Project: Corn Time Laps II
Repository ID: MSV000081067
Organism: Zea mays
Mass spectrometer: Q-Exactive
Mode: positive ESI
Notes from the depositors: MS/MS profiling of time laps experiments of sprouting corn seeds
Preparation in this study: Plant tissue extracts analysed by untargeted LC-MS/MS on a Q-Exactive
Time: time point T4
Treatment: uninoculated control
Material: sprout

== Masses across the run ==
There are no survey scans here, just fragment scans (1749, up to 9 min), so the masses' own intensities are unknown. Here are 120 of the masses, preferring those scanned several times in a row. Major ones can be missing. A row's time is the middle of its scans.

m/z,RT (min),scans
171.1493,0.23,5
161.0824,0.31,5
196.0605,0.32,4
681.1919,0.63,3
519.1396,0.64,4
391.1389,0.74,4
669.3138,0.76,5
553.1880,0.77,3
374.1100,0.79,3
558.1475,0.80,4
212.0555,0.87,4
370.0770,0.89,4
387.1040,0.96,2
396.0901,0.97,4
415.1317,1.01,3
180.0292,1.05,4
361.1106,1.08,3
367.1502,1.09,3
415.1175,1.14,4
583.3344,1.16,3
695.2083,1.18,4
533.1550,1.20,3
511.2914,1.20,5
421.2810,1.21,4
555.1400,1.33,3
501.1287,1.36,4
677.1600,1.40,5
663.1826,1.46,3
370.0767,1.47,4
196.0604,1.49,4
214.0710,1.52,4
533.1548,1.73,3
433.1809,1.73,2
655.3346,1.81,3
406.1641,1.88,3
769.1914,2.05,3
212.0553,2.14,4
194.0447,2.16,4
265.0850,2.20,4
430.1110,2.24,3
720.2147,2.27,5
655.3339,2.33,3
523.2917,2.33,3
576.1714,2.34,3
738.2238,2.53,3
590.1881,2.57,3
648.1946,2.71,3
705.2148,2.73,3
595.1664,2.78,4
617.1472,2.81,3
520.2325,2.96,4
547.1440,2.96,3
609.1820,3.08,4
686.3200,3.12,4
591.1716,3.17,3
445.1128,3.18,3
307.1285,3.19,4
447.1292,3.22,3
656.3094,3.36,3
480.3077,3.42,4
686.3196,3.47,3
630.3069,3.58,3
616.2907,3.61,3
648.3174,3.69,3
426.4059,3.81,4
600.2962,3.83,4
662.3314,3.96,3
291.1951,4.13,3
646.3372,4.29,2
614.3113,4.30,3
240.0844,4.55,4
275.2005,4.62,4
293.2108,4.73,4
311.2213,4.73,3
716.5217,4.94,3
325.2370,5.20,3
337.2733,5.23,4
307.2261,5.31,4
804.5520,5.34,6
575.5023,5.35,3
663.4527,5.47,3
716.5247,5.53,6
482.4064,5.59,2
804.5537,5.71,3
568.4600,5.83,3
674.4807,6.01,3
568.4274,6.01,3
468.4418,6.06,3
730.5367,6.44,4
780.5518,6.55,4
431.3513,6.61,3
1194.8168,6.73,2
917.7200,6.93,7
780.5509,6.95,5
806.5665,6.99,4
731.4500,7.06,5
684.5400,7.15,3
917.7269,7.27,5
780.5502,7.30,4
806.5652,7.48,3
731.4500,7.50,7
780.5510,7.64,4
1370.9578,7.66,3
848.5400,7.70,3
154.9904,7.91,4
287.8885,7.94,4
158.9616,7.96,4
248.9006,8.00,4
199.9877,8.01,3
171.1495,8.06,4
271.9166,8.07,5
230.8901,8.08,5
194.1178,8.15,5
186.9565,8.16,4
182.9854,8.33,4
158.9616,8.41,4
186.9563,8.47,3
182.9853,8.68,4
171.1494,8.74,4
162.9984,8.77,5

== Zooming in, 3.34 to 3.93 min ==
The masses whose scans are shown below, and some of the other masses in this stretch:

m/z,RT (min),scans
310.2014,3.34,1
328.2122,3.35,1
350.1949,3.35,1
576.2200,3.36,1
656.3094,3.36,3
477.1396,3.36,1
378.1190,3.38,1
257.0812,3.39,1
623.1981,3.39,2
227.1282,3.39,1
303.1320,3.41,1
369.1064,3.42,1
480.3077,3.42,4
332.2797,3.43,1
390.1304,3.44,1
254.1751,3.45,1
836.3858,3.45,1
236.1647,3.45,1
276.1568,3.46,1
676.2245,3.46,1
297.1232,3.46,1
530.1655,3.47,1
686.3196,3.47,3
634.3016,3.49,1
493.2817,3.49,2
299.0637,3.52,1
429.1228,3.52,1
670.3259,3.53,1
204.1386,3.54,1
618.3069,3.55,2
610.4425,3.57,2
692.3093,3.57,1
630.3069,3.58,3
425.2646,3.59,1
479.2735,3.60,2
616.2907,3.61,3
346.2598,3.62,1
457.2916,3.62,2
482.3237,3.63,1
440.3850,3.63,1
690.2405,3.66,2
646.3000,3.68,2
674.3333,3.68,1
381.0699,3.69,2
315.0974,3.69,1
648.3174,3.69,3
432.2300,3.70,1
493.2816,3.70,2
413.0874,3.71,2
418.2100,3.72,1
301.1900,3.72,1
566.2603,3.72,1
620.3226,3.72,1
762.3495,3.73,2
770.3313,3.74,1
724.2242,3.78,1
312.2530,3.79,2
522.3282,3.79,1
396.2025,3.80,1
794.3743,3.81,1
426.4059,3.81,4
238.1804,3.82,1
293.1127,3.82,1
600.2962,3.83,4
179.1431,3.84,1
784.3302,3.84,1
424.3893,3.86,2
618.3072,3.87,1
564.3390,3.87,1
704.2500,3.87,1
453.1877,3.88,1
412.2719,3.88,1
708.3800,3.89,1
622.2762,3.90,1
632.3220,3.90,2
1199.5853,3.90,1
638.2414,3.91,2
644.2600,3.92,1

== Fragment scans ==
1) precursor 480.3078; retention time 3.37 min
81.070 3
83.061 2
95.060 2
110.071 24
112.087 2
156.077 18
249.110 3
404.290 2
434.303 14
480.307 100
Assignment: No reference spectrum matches. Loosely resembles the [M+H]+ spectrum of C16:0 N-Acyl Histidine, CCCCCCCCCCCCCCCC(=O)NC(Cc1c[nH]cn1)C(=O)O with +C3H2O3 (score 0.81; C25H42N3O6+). Formula candidates: C25H42N3O6+, score 0.45. Losses from the precursor: CH2O2 to 434.303. Small ions: 112.087 C5H10N3+, 110.071 C5H8N3+, 95.060 C5H7N2+, 83.061 C4H7N2+, 81.070 C6H9+. Often a marker: 110.071 (histidine immonium); isomers are possible.

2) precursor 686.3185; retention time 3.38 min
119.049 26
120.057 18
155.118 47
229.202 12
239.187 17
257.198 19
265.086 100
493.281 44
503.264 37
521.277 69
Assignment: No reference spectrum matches. Formula candidates: C38H48N5O3S2+, score 0.11. Small ions: 155.118 C8H15N2O+.

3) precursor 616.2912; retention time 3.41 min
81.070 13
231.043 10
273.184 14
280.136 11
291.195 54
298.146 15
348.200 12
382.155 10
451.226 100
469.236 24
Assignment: Best ion formula, uncertain: C28H46N3O10S+. Estimated probability 0.77.
Annotated peaks: m/z 81.070 C6H9+ | m/z 280.136 C15H22NO2S+ | m/z 291.195 C18H27O3+ | m/z 298.146 C15H24NO3S+ | m/z 348.200 C20H30NO2S+ | m/z 382.155 C18H26N2O5S+• | m/z 451.226 C23H35N2O5S+ | m/z 469.236 C23H37N2O6S+

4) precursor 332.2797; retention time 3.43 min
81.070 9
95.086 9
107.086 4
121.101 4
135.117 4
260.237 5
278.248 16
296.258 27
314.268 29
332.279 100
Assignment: C18H38NO4+; most likely C18H37NO4 as [M+H]+. No structure assigned. Estimated probability 0.87.
Annotated peaks: m/z 81.070 C6H9+ | m/z 95.086 C7H11+ | m/z 107.086 C8H11+ | m/z 121.101 C9H13+ | m/z 135.117 C10H15+ | m/z 260.237 C18H30N+ | m/z 278.248 C18H32NO+ (3 H2O lost) | m/z 296.258 C18H34NO2+ (2 H2O lost) | m/z 314.268 C18H36NO3+ (H2O lost) | m/z 332.279 C18H38NO4+ precursor

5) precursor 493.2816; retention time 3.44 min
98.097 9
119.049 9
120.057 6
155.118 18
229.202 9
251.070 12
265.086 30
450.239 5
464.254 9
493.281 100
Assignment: [M+H]+ of C28H36N4O4; a weak lead is O=C1C2c3cc(ccc3OC2c2ccc(O)cc2)C2CC(O)=NCCCN1CCCCNCCCN2 or something close to it. Estimated probability 0.52.
Annotated peaks: m/z 98.097 C6H12N+ | m/z 119.049 C8H7O+ | m/z 120.057 C8H8O+• | m/z 155.118 C8H15N2O+ | m/z 229.202 C11H25N4O+ | m/z 251.070 C16H11O3+ | m/z 265.086 C17H13O3+ | m/z 450.239 C26H32N3O4+ (C2H5N lost) | m/z 464.254 C27H34N3O4+ (CH3N lost) | m/z 493.281 C28H37N4O4+ precursor
Candidates for C28H36N4O4 [M+H]+, with the chance of each: O=C1C2c3cc(ccc3OC2c2ccc(O)cc2)C2CC(O)=NCCCN1CCCCNCCCN2: 0.35 | O=C1CC2NCCCNCCCCN(CCCN1)C(=O)C=Cc1ccc(O)c(c1)Oc1ccc2cc1: 0.12 | O=C1CC2NCCCNCCCCN(CCCN1)C(=O)C1c3c(cccc32)OC1c1ccc(O)cc1: 0.11 | O=C1CC2NCCCCNCCCN(CCCN1)C(=O)C1c3cc2ccc3OC1c1ccc(O)cc1: 0.06 | none of these: 0.36

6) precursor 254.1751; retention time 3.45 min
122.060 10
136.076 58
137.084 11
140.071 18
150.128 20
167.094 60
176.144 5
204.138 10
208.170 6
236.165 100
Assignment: C14H24NO3+; most likely C14H23NO3 as [M+H]+. No structure assigned. Estimated probability 0.94.
Annotated peaks: m/z 122.060 C7H8NO+ | m/z 136.076 C8H10NO+ | m/z 137.084 C8H11NO+• | m/z 140.071 C7H10NO2+ | m/z 150.128 C10H16N+ | m/z 167.094 C9H13NO2+• | m/z 176.144 C12H18N+ (C2H6O3 lost) | m/z 204.138 C13H18NO+ | m/z 208.170 C13H22NO+ (CH2O2 lost) | m/z 236.165 C14H22NO2+ (H2O lost)

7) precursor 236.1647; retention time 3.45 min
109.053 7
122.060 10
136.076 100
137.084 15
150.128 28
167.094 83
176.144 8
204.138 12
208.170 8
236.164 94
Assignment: Elutes with scan 6, and together they fit one molecule, C14H23NO3, as [M+H]+ there and [M+H-H2O]+ here. So this ion is probably C14H22NO2+.
Annotated peaks: m/z 122.060 C7H8NO+ | m/z 136.076 C8H10NO+ | m/z 137.084 C8H11NO+• | m/z 150.128 C10H16N+ (C4H6O2 lost) | m/z 167.094 C9H13NO2+• | m/z 176.144 C12H18N+ (C2H4O2 lost) | m/z 204.138 C13H18NO+ (CH4O lost) | m/z 208.170 C13H22NO+ (CO lost) | m/z 236.164 C14H22NO2+ precursor

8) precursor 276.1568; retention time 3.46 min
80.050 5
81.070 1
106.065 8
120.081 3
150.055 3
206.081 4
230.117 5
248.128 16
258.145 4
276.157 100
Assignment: Appears at about the same time as scan 6, and the two masses fit one molecule, C14H23NO3, as [M+H]+ there and [M+Na]+ here. That would make the ion C14H23NNaO3+.

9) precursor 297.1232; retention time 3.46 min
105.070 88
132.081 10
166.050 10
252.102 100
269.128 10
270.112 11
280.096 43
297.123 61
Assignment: Best ion formula, uncertain: C17H17N2O3+. Estimated probability 0.66.
Annotated peaks: m/z 105.070 C8H9+ | m/z 132.081 C9H10N+ | m/z 166.050 C8H8NO3+ | m/z 252.102 C16H14NO2+ (CH3NO lost) | m/z 269.128 C16H17N2O2+ (CO lost) | m/z 270.112 C16H16NO3+ (HCN lost) | m/z 280.096 C17H14NO3+ (NH3 lost) | m/z 297.123 C17H17N2O3+ precursor

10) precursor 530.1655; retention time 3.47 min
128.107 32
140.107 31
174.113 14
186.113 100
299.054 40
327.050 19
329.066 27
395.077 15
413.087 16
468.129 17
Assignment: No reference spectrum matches. Formula candidates: C26H28NO11+, score 0.75. Assuming C26H28NO11+: assigned product ions: 468.129 C24H22NO9+, 413.087 C21H17O9+, 395.077 C21H15O8+, 329.066 C17H13O7+, 327.050 C17H11O7+, 299.054 C16H11O6+, 186.113 C9H16NO3+, 174.113 C8H16NO3+.

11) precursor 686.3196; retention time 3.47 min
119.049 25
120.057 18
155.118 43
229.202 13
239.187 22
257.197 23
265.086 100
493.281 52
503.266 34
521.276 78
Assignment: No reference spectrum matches. Formula candidates: C38H48N5O3S2+, score 0.17. Small ions: 155.118 C8H15N2O+.

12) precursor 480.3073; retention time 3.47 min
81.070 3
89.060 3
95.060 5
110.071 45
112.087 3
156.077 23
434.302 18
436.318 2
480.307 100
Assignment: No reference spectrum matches. Formula candidates: C25H42N3O6+, score 0.79. If right, neutral C25H41N3O6, [M+H]+. Assuming C25H42N3O6+: peaks explained: 436.318 C24H42N3O4+, 434.302 C24H40N3O4+, 156.077 C6H10N3O2+, 112.087 C5H10N3+, 110.071 C5H8N3+, 95.060 C5H7N2+, 81.070 C6H9+. Losses from the precursor: CH2O2 to 434.302.

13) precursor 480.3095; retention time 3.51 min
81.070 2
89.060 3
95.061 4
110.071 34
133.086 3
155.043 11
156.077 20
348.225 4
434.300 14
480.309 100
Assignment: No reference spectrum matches. No formula scored well. Small ions: 133.086 C6H13O3+, 95.061 C5H7N2+, 89.060 C4H9O2+, 81.070 C6H9+.

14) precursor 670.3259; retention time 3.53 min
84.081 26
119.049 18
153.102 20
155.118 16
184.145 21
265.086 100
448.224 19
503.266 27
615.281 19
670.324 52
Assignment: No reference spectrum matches. No formula scored well. Small ions: 155.118 C8H15N2O+, 153.102 C8H13N2O+, 84.081 C5H10N+. Often a marker: 84.081 (lysine or pipecolate immonium); isomers are possible.

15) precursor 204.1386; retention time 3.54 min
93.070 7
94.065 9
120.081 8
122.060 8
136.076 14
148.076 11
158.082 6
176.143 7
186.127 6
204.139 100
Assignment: Composition C13H18NO+; not identified further. Estimated probability 0.99.
Annotated peaks: m/z 93.070 C7H9+ | m/z 94.065 C6H8N+ | m/z 120.081 C8H10N+ (C5H8O lost) | m/z 122.060 C7H8NO+ (C6H10 lost) | m/z 136.076 C8H10NO+ (C5H8 lost) | m/z 148.076 C9H10NO+ (C4H8 lost) | m/z 176.143 C12H18N+ (CO lost) | m/z 186.127 C13H16N+ (H2O lost) | m/z 204.139 C13H18NO+ precursor

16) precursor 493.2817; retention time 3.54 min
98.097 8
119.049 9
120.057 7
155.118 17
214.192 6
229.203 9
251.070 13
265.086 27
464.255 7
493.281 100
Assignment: [M+H]+ of C28H36N4O4; a weak lead is O=C1C2c3cc(ccc3OC2c2ccc(O)cc2)C2CC(O)=NCCCN1CCCCNCCCN2 or something close to it. Estimated probability 0.52. Likely class: 2-arylbenzofuran flavonoids.
Annotated peaks: m/z 98.097 C6H12N+ | m/z 119.049 C8H7O+ | m/z 120.057 C8H8O+• | m/z 155.118 C8H15N2O+ | m/z 214.192 C11H24N3O+ | m/z 229.203 C11H25N4O+ | m/z 251.070 C16H11O3+ | m/z 265.086 C17H13O3+ | m/z 464.255 C27H34N3O4+ (CH3N lost) | m/z 493.281 C28H37N4O4+ precursor
Candidates for C28H36N4O4 [M+H]+, with the chance of each: O=C1C2c3cc(ccc3OC2c2ccc(O)cc2)C2CC(O)=NCCCN1CCCCNCCCN2: 0.35 | O=C1CC2NCCCNCCCCN(CCCN1)C(=O)C=Cc1ccc(O)c(c1)Oc1ccc2cc1: 0.12 | O=C1CC2NCCCNCCCCN(CCCN1)C(=O)C1c3c(cccc32)OC1c1ccc(O)cc1: 0.11 | O=C1CC2NCCCCNCCCN(CCCN1)C(=O)C1c3cc2ccc3OC1c1ccc(O)cc1: 0.06 | none of these: 0.36

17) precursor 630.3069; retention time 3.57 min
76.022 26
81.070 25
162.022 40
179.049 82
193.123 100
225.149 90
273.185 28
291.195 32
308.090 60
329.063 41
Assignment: Best ion formula, uncertain: C29H48N3O10S+. Estimated probability 0.81.
Annotated peaks: m/z 76.022 C2H6NS+ | m/z 81.070 C6H9+ | m/z 162.022 C5H8NO3S+ | m/z 193.123 C12H17O2+ | m/z 225.149 C13H21O3+ | m/z 273.185 C18H25O2+ | m/z 291.195 C18H27O3+

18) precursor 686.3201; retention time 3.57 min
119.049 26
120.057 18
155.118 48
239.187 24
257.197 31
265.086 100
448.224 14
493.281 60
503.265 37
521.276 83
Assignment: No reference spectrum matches. Formula candidates: C38H48N5O3S2+, score 0.15. Small ions: 155.118 C8H15N2O+.

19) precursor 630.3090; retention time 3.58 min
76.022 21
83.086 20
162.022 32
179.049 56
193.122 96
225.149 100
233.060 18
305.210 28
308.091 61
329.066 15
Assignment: Best ion formula, uncertain: C29H48N3O10S+. Estimated probability 0.81.
Annotated peaks: m/z 76.022 C2H6NS+ | m/z 83.086 C6H11+ | m/z 162.022 C5H8NO3S+ | m/z 193.122 C12H17O2+ | m/z 225.149 C13H21O3+

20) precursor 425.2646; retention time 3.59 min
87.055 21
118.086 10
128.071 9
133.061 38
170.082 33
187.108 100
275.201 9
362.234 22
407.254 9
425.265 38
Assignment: Best ion formula, uncertain: C22H37N2O6+. Estimated probability 0.89.
Annotated peaks: m/z 87.055 C3H7N2O+ | m/z 118.086 C5H12NO2+ | m/z 128.071 C6H10NO2+ | m/z 133.061 C4H9N2O3+ | m/z 170.082 C8H12NO3+ | m/z 187.108 C8H15N2O3+ | m/z 275.201 C18H27O2+ | m/z 362.234 C21H32NO4+ (CH5NO2 lost) | m/z 407.254 C22H35N2O5+ (H2O lost) | m/z 425.265 C22H37N2O6+ precursor

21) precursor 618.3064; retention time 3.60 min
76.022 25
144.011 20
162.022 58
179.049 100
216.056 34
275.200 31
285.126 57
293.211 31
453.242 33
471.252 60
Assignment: C28H48N3O10S+; most likely C28H47N3O10S as [M+H]+. No structure assigned. Estimated probability 0.86.
Annotated peaks: m/z 76.022 C2H6NS+ | m/z 144.011 C5H6NO2S+ | m/z 162.022 C5H8NO3S+ | m/z 275.200 C18H27O2+ | m/z 293.211 C18H29O3+ | m/z 453.242 C23H37N2O5S+ | m/z 471.252 C23H39N2O6S+

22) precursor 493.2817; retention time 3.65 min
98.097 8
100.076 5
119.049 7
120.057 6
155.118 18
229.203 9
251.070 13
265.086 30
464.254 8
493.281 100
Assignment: [M+H]+ of C28H36N4O4; a weak lead is O=C1C2c3cc(ccc3OC2c2ccc(O)cc2)C2CC(O)=NCCCN1CCCCNCCCN2 or something close to it. Estimated probability 0.52.
Annotated peaks: m/z 98.097 C6H12N+ | m/z 100.076 C5H10NO+ | m/z 119.049 C8H7O+ | m/z 120.057 C8H8O+• | m/z 155.118 C8H15N2O+ | m/z 229.203 C11H25N4O+ | m/z 251.070 C16H11O3+ | m/z 265.086 C17H13O3+ | m/z 464.254 C27H34N3O4+ (CH3N lost) | m/z 493.281 C28H37N4O4+ precursor
Candidates for C28H36N4O4 [M+H]+, with the chance of each: O=C1C2c3cc(ccc3OC2c2ccc(O)cc2)C2CC(O)=NCCCN1CCCCNCCCN2: 0.35 | O=C1CC2NCCCNCCCCN(CCCN1)C(=O)C=Cc1ccc(O)c(c1)Oc1ccc2cc1: 0.12 | O=C1CC2NCCCNCCCCN(CCCN1)C(=O)C1c3c(cccc32)OC1c1ccc(O)cc1: 0.11 | O=C1CC2NCCCCNCCCN(CCCN1)C(=O)C1c3cc2ccc3OC1c1ccc(O)cc1: 0.06 | none of these: 0.36

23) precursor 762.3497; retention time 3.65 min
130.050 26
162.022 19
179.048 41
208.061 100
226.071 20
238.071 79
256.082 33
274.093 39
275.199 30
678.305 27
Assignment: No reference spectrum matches. No formula scored well. Small ions: 130.050 C5H8NO3+.

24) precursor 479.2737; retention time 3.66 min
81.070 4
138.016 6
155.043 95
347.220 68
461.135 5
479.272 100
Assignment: Best ion formula, uncertain: C23H40N2NaO7+. This ion alone may not settle the call. Estimated probability 0.65.
Annotated peaks: m/z 81.070 C6H9+ | m/z 138.016 C4H5NNaO3+ | m/z 155.043 C4H8N2NaO3+ | m/z 347.220 C19H32NaO4+ | m/z 479.272 C23H40N2NaO7+ precursor

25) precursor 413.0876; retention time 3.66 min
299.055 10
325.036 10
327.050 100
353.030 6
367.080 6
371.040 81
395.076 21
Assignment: C21H17O9+; most likely C21H16O9 as [M+H]+. No structure assigned. Estimated probability 0.86.
Annotated peaks: m/z 299.055 C16H11O6+ | m/z 325.036 C17H9O7+ (C4H8O2 lost) | m/z 327.050 C17H11O7+ (C4H6O2 lost) | m/z 367.080 C20H15O7+ (CH2O2 lost) | m/z 371.040 C18H11O9+ (C3H6 lost) | m/z 395.076 C21H15O8+ (H2O lost)

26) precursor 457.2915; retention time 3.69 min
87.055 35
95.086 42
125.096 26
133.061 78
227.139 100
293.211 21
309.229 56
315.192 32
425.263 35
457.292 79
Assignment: Best ion formula, uncertain: C23H41N2O7+. A better scan would help confirm this. Estimated probability 0.76.
Annotated peaks: m/z 87.055 C3H7N2O+ | m/z 95.086 C7H11+ | m/z 125.096 C8H13O+ | m/z 133.061 C4H9N2O3+ | m/z 227.139 C11H19N2O3+ | m/z 293.211 C18H29O3+ | m/z 309.229 C18H31NO3+• | m/z 315.192 C15H27N2O5+ | m/z 425.263 C22H37N2O6+ (CH4O lost) | m/z 457.292 C23H41N2O7+ precursor

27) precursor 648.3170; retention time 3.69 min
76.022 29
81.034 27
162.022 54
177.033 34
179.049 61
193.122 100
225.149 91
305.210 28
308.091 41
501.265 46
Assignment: Best ion formula, uncertain: C29H50N3O11S+. This ion alone may not settle the call. Estimated probability 0.57.
Annotated peaks: m/z 76.022 C2H6NS+ | m/z 81.034 C5H5O+ | m/z 162.022 C5H8NO3S+ | m/z 193.122 C12H17O2+ | m/z 225.149 C13H21O3+ | m/z 305.210 C19H29O3+ | m/z 501.265 C24H41N2O7S+

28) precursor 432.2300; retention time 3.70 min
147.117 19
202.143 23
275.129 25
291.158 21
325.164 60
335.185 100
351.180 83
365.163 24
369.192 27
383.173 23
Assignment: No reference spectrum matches. No formula scored well. Small ions: 147.117 C11H15+.

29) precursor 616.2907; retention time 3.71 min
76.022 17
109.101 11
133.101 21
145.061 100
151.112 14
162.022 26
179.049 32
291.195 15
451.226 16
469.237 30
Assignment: C28H46N3O10S+; most likely C28H45N3O10S as [M+H]+. No structure assigned. A better scan would help confirm this. Estimated probability 0.70.
Annotated peaks: m/z 76.022 C2H6NS+ | m/z 109.101 C8H13+ | m/z 133.101 C10H13+ | m/z 145.061 C5H9N2O3+ | m/z 151.112 C10H15O+ | m/z 162.022 C5H8NO3S+ | m/z 291.195 C18H27O3+ | m/z 451.226 C23H35N2O5S+ | m/z 469.237 C23H37N2O6S+

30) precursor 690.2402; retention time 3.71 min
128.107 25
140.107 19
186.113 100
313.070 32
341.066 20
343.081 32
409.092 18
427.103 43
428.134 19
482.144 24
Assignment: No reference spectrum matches. Formula candidates: C33H40NO15+, score 0.45. Small ions: 140.107 C8H14NO+, 128.107 C7H14NO+.

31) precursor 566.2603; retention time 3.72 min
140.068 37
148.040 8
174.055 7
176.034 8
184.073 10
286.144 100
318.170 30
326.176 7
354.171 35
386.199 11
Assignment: Best ion formula, uncertain: C28H40NO11+. Estimated probability 0.71.
Annotated peaks: m/z 148.040 C8H6NO2+ | m/z 174.055 C10H8NO2+ | m/z 176.034 C9H6NO3+ | m/z 286.144 C17H20NO3+ | m/z 318.170 C18H24NO4+ | m/z 326.176 C20H24NO3+ | m/z 354.171 C21H24NO4+

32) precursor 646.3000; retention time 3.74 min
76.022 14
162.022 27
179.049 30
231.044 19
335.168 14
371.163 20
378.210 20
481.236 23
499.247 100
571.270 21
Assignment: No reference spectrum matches. No formula scored well. Losses from the precursor: C2H5NO2 to 571.270.

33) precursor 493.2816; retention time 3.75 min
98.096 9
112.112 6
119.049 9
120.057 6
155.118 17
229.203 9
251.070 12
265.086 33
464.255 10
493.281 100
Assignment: [M+H]+ of C28H36N4O4; a weak lead is O=C1C2c3cc(ccc3OC2c2ccc(O)cc2)C2CC(O)=NCCCN1CCCCNCCCN2 or something close to it. Estimated probability 0.52.
Annotated peaks: m/z 98.096 C6H12N+ | m/z 112.112 C7H14N+ | m/z 119.049 C8H7O+ | m/z 120.057 C8H8O+• | m/z 155.118 C8H15N2O+ | m/z 229.203 C11H25N4O+ | m/z 251.070 C16H11O3+ | m/z 265.086 C17H13O3+ | m/z 464.255 C27H34N3O4+ (CH3N lost) | m/z 493.281 C28H37N4O4+ precursor
Candidates for C28H36N4O4 [M+H]+, with the chance of each: O=C1C2c3cc(ccc3OC2c2ccc(O)cc2)C2CC(O)=NCCCN1CCCCNCCCN2: 0.35 | O=C1CC2NCCCNCCCCN(CCCN1)C(=O)C=Cc1ccc(O)c(c1)Oc1ccc2cc1: 0.12 | O=C1CC2NCCCNCCCCN(CCCN1)C(=O)C1c3c(cccc32)OC1c1ccc(O)cc1: 0.11 | O=C1CC2NCCCCNCCCN(CCCN1)C(=O)C1c3cc2ccc3OC1c1ccc(O)cc1: 0.06 | none of these: 0.36

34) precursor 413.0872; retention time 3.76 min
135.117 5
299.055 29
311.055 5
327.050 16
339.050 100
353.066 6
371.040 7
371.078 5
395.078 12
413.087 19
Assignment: C21H17O9+; most likely C21H16O9 as [M+H]+. No structure assigned. Estimated probability 0.84.
Annotated peaks: m/z 299.055 C16H11O6+ | m/z 311.055 C17H11O6+ | m/z 327.050 C17H11O7+ (C4H6O2 lost) | m/z 339.050 C18H11O7+ (C3H6O2 lost) | m/z 353.066 C19H13O7+ (C2H4O2 lost) | m/z 371.040 C18H11O9+ (C3H6 lost) | m/z 395.078 C21H15O8+ (H2O lost) | m/z 413.087 C21H17O9+ precursor

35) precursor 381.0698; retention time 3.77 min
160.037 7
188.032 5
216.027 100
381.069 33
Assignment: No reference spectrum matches. Formula candidates: C12H18N2O10P+, score 0.64; C17H14N2NaO7+, score 0.22; C10H23O11P2+, score 0.10. If right, neutral C12H17N2O10P, [M+H]+. Assuming C12H18N2O10P+: fragment formulas: 216.027 C4H11NO7P+, 188.032 C3H11NO6P+, 160.037 C2H11NO5P+.

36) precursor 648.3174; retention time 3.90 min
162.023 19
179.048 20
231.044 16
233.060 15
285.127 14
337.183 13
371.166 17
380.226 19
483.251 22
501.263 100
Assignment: Best ion formula, uncertain: C29H50N3O11S+. This ion alone may not settle the call. Estimated probability 0.50.
Annotated peaks: m/z 162.023 C5H8NO3S+ | m/z 337.183 C19H29O3S+ | m/z 371.166 C13H27N2O10+ | m/z 380.226 C21H34NO3S+ | m/z 501.263 C24H41N2O7S+

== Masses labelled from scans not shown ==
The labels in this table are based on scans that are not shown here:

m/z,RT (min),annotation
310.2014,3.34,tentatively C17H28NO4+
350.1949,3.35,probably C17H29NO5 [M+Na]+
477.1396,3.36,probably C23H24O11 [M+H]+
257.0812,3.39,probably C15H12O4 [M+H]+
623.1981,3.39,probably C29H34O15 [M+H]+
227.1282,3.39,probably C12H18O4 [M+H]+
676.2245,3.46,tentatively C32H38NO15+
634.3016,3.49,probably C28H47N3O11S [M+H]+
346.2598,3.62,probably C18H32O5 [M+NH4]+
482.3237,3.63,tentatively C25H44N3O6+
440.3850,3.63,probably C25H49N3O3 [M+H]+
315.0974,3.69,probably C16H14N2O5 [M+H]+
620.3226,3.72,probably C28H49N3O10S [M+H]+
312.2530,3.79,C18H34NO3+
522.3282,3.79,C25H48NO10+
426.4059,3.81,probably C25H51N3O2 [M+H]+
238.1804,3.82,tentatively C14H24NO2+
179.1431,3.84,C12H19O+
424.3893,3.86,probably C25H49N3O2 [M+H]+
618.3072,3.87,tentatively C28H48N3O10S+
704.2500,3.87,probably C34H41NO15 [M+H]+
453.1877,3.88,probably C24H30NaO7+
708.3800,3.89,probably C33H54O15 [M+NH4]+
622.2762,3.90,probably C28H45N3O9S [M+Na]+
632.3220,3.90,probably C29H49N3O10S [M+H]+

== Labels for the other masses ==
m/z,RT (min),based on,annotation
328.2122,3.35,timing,probably [M+H]+ of the molecule that gives 350.1949 (C17H29NO5)
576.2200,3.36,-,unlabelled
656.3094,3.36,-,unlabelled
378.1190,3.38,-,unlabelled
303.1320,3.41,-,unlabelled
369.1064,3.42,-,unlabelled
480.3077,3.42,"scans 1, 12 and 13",unlabelled
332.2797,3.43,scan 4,probably C18H37NO4 [M+H]+
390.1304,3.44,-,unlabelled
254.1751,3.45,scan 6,probably C14H23NO3 [M+H]+
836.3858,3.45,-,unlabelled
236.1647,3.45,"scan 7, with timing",probably [M+H-H2O]+ of the molecule that gives 254.1751 (C14H23NO3)
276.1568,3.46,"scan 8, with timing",probably [M+Na]+ of the molecule that gives 254.1751 (C14H23NO3)
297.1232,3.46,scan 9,tentatively C17H17N2O3+
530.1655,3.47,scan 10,unlabelled
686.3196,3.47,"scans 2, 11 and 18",unlabelled
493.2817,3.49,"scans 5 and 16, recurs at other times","tentatively O=C1C2c3cc(ccc3OC2c2ccc(O)cc2)C2CC(O)=NCCCN1CCCCNCCCN2 or an isomer, C28H36N4O4 [M+H]+ (perhaps background, or a peak's tail)"
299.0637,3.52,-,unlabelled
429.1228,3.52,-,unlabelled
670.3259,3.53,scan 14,unlabelled
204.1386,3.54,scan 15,C13H18NO+
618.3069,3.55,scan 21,probably C28H47N3O10S [M+H]+
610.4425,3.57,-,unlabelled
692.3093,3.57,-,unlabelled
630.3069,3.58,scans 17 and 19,tentatively C29H48N3O10S+
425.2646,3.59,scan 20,tentatively C22H37N2O6+
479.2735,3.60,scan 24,tentatively C23H40N2NaO7+
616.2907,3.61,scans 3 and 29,probably C28H45N3O10S [M+H]+
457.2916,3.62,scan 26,tentatively C23H41N2O7+
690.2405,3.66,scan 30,unlabelled
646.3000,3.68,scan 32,unlabelled
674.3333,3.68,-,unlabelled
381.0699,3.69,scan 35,unlabelled
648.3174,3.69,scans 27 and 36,tentatively C29H50N3O11S+
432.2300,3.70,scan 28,unlabelled
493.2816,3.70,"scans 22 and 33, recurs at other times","tentatively O=C1C2c3cc(ccc3OC2c2ccc(O)cc2)C2CC(O)=NCCCN1CCCCNCCCN2 or an isomer, C28H36N4O4 [M+H]+ (perhaps background, or a peak's tail)"
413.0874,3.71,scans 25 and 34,probably C21H16O9 [M+H]+
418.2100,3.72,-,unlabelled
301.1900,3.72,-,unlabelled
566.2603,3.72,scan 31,tentatively C28H40NO11+
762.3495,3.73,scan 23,unlabelled
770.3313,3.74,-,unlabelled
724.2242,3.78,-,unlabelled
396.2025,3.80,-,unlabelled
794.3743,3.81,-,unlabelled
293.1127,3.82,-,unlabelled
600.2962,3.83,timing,probably [M+H]+ of the molecule that gives 622.2762 (C28H45N3O9S)
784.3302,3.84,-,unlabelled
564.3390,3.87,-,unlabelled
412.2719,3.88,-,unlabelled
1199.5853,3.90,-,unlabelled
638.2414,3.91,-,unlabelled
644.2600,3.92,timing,probably [M+2Na-H]+ of the molecule that gives 622.2762 (C28H45N3O9S)

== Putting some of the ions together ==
- At 3.35 min, 2 masses probably come from one molecule, C17H29NO5: 350.1949 [M+Na]+ and 328.2122 [M+H]+.
- At 3.45 min, 3 masses probably come from one molecule, C14H23NO3: 254.1751 [M+H]+, 276.1568 [M+Na]+ and 236.1647 [M+H-H2O]+.
- At 3.90 min, 3 masses probably come from one molecule, C28H45N3O9S: 622.2762 [M+Na]+, 600.2962 [M+H]+ and 644.2600 [M+2Na-H]+.